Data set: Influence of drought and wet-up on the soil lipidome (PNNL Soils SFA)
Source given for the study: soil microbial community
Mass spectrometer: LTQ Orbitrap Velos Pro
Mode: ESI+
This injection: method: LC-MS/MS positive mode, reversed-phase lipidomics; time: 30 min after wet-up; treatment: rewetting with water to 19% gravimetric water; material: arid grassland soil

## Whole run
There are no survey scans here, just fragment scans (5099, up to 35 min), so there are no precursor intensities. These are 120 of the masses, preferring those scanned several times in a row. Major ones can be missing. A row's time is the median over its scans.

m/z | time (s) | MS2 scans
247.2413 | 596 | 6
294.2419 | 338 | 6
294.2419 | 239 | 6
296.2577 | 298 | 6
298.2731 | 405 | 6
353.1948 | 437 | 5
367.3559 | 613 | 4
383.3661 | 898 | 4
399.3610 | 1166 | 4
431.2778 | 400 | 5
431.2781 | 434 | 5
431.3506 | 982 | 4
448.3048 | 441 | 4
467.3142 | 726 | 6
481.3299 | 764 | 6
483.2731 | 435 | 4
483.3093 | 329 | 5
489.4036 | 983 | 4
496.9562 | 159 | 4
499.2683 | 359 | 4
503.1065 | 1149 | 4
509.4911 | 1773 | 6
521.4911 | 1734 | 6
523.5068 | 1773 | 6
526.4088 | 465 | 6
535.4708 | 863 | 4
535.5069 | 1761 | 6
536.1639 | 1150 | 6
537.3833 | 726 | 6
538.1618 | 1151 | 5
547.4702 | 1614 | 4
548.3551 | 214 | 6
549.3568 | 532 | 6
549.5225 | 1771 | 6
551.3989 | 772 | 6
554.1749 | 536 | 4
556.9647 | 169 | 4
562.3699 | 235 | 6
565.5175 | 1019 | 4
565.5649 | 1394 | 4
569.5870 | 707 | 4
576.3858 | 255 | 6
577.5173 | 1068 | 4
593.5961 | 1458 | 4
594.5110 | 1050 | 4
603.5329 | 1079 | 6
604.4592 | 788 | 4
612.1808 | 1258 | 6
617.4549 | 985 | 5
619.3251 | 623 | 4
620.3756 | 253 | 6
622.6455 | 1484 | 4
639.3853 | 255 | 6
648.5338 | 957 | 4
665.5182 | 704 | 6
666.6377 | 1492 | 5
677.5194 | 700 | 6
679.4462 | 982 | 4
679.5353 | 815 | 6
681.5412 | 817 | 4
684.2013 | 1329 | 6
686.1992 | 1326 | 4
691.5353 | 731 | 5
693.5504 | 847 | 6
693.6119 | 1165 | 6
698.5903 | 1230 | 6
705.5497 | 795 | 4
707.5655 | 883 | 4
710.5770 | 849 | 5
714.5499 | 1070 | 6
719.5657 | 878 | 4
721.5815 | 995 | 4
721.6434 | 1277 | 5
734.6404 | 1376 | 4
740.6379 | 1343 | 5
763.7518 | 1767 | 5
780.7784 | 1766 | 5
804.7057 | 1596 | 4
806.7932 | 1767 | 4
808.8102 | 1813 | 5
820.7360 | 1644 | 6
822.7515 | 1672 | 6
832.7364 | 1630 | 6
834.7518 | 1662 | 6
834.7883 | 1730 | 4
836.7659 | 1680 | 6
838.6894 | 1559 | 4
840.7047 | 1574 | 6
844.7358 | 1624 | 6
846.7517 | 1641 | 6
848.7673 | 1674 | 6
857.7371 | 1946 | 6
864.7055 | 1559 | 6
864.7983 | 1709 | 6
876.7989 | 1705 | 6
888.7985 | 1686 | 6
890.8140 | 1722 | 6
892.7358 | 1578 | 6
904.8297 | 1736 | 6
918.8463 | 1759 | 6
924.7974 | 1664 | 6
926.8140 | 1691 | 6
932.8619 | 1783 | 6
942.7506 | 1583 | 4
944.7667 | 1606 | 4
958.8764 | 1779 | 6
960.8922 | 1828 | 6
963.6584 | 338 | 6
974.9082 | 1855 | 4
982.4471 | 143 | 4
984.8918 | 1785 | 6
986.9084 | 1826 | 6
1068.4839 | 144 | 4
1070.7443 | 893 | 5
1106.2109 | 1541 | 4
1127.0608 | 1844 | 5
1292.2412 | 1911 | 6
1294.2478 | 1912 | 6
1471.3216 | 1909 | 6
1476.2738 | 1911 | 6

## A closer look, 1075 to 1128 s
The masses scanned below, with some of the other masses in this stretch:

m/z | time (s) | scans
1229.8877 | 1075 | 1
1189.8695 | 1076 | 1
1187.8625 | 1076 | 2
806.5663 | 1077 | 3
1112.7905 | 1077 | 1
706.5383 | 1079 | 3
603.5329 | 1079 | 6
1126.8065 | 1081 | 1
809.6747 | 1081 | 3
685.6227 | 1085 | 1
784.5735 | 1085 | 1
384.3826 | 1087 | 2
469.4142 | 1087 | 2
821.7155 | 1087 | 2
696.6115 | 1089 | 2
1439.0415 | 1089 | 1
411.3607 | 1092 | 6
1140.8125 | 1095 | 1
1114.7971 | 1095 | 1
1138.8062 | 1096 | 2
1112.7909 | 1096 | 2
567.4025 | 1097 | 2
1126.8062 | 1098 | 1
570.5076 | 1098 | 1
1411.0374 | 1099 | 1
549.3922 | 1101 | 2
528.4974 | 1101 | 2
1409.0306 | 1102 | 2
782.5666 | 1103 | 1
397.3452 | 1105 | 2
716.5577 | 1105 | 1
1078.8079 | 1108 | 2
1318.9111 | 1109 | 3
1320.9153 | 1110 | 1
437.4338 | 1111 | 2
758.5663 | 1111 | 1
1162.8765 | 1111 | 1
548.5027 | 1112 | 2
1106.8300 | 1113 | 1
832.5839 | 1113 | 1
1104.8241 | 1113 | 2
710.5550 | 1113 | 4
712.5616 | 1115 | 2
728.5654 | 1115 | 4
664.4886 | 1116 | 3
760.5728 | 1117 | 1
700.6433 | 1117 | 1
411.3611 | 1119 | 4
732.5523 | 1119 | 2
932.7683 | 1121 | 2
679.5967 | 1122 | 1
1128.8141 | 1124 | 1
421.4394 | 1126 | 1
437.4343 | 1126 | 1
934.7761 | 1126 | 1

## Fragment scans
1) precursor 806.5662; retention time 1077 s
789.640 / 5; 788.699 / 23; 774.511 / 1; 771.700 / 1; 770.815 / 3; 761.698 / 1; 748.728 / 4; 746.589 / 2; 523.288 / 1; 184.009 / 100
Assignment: Ion formula probably C46H81NO8P+. This scan alone may not settle the call.

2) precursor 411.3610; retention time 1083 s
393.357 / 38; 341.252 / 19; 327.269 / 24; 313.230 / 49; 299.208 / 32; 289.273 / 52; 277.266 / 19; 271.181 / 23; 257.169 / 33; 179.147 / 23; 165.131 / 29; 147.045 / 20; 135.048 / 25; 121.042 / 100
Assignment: Composition C29H47O+; not identified further. This scan alone may not settle the call. Much of the strong signal is not assigned to this ion.

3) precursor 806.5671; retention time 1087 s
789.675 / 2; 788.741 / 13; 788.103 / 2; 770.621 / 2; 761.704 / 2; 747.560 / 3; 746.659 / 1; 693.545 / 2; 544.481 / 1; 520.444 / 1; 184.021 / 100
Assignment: Ion formula probably C46H81NO8P+. This scan alone may not settle the call.

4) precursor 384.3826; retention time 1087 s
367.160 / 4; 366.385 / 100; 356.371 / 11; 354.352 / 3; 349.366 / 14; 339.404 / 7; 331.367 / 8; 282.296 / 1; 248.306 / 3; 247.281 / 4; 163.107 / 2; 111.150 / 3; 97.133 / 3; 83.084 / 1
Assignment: Ion formula probably C24H50NO2+. Much of the strong signal is not assigned to this ion.

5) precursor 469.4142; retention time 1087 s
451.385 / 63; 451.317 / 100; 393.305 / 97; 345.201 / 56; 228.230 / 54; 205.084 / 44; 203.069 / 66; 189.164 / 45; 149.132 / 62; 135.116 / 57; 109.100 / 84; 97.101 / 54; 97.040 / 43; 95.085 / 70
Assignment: Composition C31H53N2O+; not identified further. This scan alone may not settle the call.

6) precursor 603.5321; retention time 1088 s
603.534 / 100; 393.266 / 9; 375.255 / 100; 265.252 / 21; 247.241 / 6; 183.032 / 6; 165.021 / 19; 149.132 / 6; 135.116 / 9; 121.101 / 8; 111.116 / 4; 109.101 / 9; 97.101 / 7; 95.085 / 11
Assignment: Ion formula probably C39H71O4+.

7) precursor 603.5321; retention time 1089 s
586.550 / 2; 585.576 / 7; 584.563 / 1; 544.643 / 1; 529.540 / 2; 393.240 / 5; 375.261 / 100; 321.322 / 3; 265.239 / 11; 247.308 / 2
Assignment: Ion formula probably C39H71O4+. This scan alone may not settle the call. Much of the strong signal is not assigned to this ion.

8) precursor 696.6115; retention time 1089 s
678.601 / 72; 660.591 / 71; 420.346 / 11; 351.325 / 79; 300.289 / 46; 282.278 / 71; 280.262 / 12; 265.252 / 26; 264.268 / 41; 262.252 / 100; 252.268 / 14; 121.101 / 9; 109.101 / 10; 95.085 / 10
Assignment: A weak lead: Cer 42:2;O5, C42H81NO6, [M+H]+. Confidence 0.71.
Peak formulas, by exact mass:
- 678.601 = C42H80NO5+ loss of H2O
- 660.591 = C42H78NO4+ loss of 2 H2O
- 351.325 = C23H43O2+
- 300.289 = C18H38NO2+
- 282.278 = C18H36NO+
- 280.262 = C18H34NO+
- 265.252 = C18H33O+
- 264.268 = C18H34N+
- 262.252 = C18H32N+
- 252.268 = C17H34N+
- 121.101 = C9H13+
- 109.101 = C8H13+
- 95.085 = C7H11+

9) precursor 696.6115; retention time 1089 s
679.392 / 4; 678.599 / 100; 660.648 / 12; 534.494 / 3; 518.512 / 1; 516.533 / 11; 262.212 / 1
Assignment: Ion formula probably C42H82NO6+. Confidence 0.71.
Peak formulas, by exact mass:
- 678.599 = C42H80NO5+ loss of H2O

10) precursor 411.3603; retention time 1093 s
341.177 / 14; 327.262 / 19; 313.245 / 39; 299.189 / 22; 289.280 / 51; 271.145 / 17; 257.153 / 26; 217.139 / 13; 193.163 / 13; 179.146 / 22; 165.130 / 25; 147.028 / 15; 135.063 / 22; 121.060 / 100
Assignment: Composition C29H47O+; not identified further. This scan alone may not settle the call. Much of the strong signal is not assigned to this ion.

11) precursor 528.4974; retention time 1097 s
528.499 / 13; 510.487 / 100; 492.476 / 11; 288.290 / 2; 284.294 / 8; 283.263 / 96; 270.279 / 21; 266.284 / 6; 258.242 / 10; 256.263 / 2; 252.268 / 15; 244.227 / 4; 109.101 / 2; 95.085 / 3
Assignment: A weak lead: Cer 32:0;O3, C32H65NO4, [M+H]+. Confidence 0.62.
Peak formulas, by exact mass:
- 528.499 = precursor
- 510.487 = C32H64NO3+ loss of H2O
- 492.476 = C32H62NO2+ loss of 2 H2O
- 284.294 = C18H38NO+
- 283.263 = C18H35O2+
- 270.279 = C17H36NO+
- 266.284 = C18H36N+
- 258.242 = C15H32NO2+
- 252.268 = C17H34N+

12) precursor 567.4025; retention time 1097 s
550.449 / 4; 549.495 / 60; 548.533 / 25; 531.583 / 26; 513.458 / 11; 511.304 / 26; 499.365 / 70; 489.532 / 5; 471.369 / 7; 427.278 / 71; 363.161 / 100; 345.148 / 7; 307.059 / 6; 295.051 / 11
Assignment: Composition C36H55O5+; not identified further. This scan alone may not settle the call. Much of the strong signal is not assigned to this ion.

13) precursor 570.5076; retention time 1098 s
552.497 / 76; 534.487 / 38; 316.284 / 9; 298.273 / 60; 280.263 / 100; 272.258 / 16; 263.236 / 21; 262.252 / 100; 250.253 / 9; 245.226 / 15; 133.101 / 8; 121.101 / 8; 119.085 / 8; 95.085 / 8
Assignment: C34H68NO5+; most likely C34H67NO5 as [M+H]+. No structure assigned. Confidence 0.97.
Peak formulas, by exact mass:
- 552.497 = C34H66NO4+ loss of H2O
- 534.487 = C34H64NO3+ loss of 2 H2O
- 316.284 = C18H38NO3+
- 298.273 = C18H36NO2+
- 280.263 = C18H34NO+
- 272.258 = C16H34NO2+
- 263.236 = C18H31O+
- 262.252 = C18H32N+
- 250.253 = C17H32N+
- 245.226 = C18H29+
- 133.101 = C10H13+
- 121.101 = C9H13+
- 119.085 = C9H11+
- 95.085 = C7H11+

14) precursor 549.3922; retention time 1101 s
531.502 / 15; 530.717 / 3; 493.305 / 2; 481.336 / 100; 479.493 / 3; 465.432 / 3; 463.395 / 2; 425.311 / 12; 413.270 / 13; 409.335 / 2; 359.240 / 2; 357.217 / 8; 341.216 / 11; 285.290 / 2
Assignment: Ion formula probably C36H53O4+. This scan alone may not settle the call. Much of the strong signal is not assigned to this ion.

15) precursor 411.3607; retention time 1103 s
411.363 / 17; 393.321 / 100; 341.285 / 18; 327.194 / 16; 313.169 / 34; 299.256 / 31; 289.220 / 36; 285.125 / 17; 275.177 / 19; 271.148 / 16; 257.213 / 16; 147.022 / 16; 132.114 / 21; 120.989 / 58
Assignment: Composition C29H47O+; not identified further. This scan alone may not settle the call. Much of the strong signal is not assigned to this ion.

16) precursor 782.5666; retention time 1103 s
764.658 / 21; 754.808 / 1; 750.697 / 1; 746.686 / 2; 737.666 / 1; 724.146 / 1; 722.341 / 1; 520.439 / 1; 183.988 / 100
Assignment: Ion formula probably C44H81NO8P+.

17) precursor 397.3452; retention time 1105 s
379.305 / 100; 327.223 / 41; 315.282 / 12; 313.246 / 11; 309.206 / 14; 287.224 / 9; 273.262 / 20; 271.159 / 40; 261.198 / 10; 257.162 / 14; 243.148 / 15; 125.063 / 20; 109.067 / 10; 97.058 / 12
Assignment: Ion formula probably C28H45O+. Much of the strong signal is not assigned to this ion.

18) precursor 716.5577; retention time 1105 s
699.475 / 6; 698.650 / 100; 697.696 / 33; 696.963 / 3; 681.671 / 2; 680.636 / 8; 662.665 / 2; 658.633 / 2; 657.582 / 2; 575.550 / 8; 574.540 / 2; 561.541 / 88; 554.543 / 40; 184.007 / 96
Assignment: Ion formula probably C40H79NO7P+.

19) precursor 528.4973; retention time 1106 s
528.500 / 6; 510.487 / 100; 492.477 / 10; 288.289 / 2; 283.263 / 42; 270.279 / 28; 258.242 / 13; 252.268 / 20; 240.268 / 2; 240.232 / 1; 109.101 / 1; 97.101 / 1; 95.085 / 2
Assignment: A weak lead: Cer 32:0;O3, C32H65NO4, [M+H]+. Confidence 0.62.
Peak formulas, by exact mass:
- 528.500 = precursor
- 510.487 = C32H64NO3+ loss of H2O
- 492.477 = C32H62NO2+ loss of 2 H2O
- 283.263 = C18H35O2+
- 270.279 = C17H36NO+
- 258.242 = C15H32NO2+
- 252.268 = C17H34N+

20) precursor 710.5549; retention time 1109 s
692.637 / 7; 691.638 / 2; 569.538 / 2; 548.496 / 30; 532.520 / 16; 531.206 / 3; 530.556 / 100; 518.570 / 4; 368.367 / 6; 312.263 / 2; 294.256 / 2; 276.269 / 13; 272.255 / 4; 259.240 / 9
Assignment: Ion formula probably C41H76NO8+.

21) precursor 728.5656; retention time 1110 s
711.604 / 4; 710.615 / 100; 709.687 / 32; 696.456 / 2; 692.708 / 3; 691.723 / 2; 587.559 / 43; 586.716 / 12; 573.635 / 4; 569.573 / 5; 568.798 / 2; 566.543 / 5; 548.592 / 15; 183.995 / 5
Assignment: Ion formula probably C41H78NO9+. This scan alone may not settle the call. Much of the strong signal is not assigned to this ion.

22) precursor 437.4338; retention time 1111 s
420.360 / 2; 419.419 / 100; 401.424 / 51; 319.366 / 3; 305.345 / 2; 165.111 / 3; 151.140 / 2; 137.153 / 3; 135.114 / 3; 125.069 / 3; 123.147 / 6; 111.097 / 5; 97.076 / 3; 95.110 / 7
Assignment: Composition C29H57O2+; not identified further. This scan alone may not settle the call.

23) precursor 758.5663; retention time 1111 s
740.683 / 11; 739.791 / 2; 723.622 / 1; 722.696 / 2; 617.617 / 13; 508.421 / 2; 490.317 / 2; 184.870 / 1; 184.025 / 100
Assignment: Ion formula probably C42H81NO8P+. This scan alone may not settle the call.

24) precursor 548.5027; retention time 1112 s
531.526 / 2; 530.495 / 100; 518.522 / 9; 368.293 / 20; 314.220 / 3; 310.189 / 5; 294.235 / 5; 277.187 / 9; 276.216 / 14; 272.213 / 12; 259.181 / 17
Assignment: Composition C35H66NO3+; not identified further. This scan alone may not settle the call.

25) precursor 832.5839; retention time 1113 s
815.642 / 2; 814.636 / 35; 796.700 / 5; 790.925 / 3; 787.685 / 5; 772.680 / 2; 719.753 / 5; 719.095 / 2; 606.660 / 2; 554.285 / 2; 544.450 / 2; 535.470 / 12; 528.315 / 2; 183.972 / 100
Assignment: Ion formula probably C48H83NO8P+. Much of the strong signal is not assigned to this ion.

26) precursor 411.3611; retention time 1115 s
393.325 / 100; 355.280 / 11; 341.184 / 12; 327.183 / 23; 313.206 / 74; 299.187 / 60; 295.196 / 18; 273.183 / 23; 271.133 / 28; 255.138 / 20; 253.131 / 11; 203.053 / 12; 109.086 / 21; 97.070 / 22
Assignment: Composition C29H47O+; not identified further. This scan alone may not settle the call. Much of the strong signal is not assigned to this ion.

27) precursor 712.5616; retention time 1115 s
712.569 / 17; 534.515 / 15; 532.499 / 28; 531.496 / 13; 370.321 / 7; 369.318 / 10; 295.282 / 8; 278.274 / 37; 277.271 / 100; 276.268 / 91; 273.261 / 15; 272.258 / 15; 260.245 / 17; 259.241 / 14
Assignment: Composition C41H76NO8+; not identified further. The selected precursor is its M+2 isotope peak. Confidence 0.92.

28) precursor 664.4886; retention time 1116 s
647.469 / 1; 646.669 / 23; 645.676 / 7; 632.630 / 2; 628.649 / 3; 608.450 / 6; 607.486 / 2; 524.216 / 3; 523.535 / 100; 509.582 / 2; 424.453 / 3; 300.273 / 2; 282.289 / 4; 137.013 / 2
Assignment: Composition C35H71NO8P+; not identified further. This scan alone may not settle the call.

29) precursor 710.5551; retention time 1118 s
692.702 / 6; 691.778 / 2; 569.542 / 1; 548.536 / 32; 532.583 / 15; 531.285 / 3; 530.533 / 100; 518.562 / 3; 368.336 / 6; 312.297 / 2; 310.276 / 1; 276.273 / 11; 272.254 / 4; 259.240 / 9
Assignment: Ion formula probably C41H76NO8+. This scan alone may not settle the call.

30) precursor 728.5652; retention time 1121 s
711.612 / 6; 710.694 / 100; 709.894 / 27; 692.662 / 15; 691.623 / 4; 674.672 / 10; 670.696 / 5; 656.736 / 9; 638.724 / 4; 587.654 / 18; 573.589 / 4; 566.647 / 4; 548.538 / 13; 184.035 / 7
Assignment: Ion formula probably C41H78NO9+. This scan alone may not settle the call. Much of the strong signal is not assigned to this ion.

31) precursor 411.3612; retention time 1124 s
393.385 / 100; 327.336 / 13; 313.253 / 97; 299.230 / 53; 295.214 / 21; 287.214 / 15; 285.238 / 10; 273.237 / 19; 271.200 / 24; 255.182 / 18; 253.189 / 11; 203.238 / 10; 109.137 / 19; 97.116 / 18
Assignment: Composition C29H47O+; not identified further. This scan alone may not settle the call. Much of the strong signal is not assigned to this ion.

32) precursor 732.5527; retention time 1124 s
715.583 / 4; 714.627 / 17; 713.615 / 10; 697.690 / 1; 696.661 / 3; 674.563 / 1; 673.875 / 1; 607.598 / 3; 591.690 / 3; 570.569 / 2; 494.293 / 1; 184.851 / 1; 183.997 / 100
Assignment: Ion formula probably C40H79NO8P+. This scan alone may not settle the call. Much of the strong signal is not assigned to this ion.

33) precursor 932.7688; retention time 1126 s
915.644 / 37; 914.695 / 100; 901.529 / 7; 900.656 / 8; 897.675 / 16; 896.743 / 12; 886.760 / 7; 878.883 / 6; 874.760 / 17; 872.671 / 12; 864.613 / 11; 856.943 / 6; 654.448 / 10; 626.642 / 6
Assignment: Ion formula probably C60H102NO6+. Much of the strong signal is not assigned to this ion.

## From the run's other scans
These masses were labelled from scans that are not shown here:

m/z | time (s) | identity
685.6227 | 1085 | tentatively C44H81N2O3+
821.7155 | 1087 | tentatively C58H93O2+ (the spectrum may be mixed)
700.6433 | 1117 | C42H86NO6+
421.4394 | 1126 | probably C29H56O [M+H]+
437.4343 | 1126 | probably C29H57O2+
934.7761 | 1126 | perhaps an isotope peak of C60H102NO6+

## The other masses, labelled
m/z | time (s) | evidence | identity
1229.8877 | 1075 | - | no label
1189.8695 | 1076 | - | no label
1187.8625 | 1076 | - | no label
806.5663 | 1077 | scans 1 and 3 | tentatively C46H81NO8P+
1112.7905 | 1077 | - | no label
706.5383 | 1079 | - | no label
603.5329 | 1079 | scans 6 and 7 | tentatively C39H71O4+
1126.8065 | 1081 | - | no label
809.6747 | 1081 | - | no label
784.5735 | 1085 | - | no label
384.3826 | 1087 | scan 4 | tentatively C24H50NO2+ (the spectrum may be mixed)
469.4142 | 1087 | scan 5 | probably C31H53N2O+
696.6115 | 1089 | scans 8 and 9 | tentatively Cer 42:2;O5, C42H81NO6 [M+H]+
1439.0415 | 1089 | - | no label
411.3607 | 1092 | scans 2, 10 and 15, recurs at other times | probably C29H47O+ (the spectrum may be mixed) (perhaps background, or a peak's tail)
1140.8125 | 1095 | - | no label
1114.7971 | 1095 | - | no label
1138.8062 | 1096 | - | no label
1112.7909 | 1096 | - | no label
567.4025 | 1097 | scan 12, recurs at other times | probably C36H55O5+ (the spectrum may be mixed) (perhaps background, or a peak's tail)
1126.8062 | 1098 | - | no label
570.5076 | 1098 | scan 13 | probably C34H67NO5 [M+H]+
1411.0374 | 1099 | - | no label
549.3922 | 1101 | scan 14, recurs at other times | tentatively C36H53O4+ (the spectrum may be mixed) (perhaps background, or a peak's tail)
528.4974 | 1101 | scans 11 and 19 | tentatively Cer 32:0;O3, C32H65NO4 [M+H]+
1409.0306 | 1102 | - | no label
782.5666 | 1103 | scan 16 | tentatively C44H81NO8P+
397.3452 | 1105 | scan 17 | tentatively C28H45O+ (the spectrum may be mixed)
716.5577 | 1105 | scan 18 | tentatively C40H79NO7P+
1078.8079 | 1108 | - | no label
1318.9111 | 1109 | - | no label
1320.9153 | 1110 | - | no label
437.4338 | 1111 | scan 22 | probably C29H57O2+
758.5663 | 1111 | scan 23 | tentatively C42H81NO8P+
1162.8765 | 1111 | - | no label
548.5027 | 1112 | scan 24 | probably C35H66NO3+
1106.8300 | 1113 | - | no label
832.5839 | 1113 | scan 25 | tentatively C48H83NO8P+ (the spectrum may be mixed)
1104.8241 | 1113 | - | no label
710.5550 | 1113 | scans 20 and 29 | tentatively C41H76NO8+
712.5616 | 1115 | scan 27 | perhaps an isotope peak of C41H76NO8+
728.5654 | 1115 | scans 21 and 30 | tentatively C41H78NO9+ (the spectrum may be mixed)
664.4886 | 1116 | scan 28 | probably C35H71NO8P+
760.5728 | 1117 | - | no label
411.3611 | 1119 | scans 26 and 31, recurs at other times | probably C29H47O+ (the spectrum may be mixed) (perhaps background, or a peak's tail)
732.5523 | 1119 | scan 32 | tentatively C40H79NO8P+ (the spectrum may be mixed)
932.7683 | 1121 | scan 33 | tentatively C60H102NO6+ (the spectrum may be mixed)
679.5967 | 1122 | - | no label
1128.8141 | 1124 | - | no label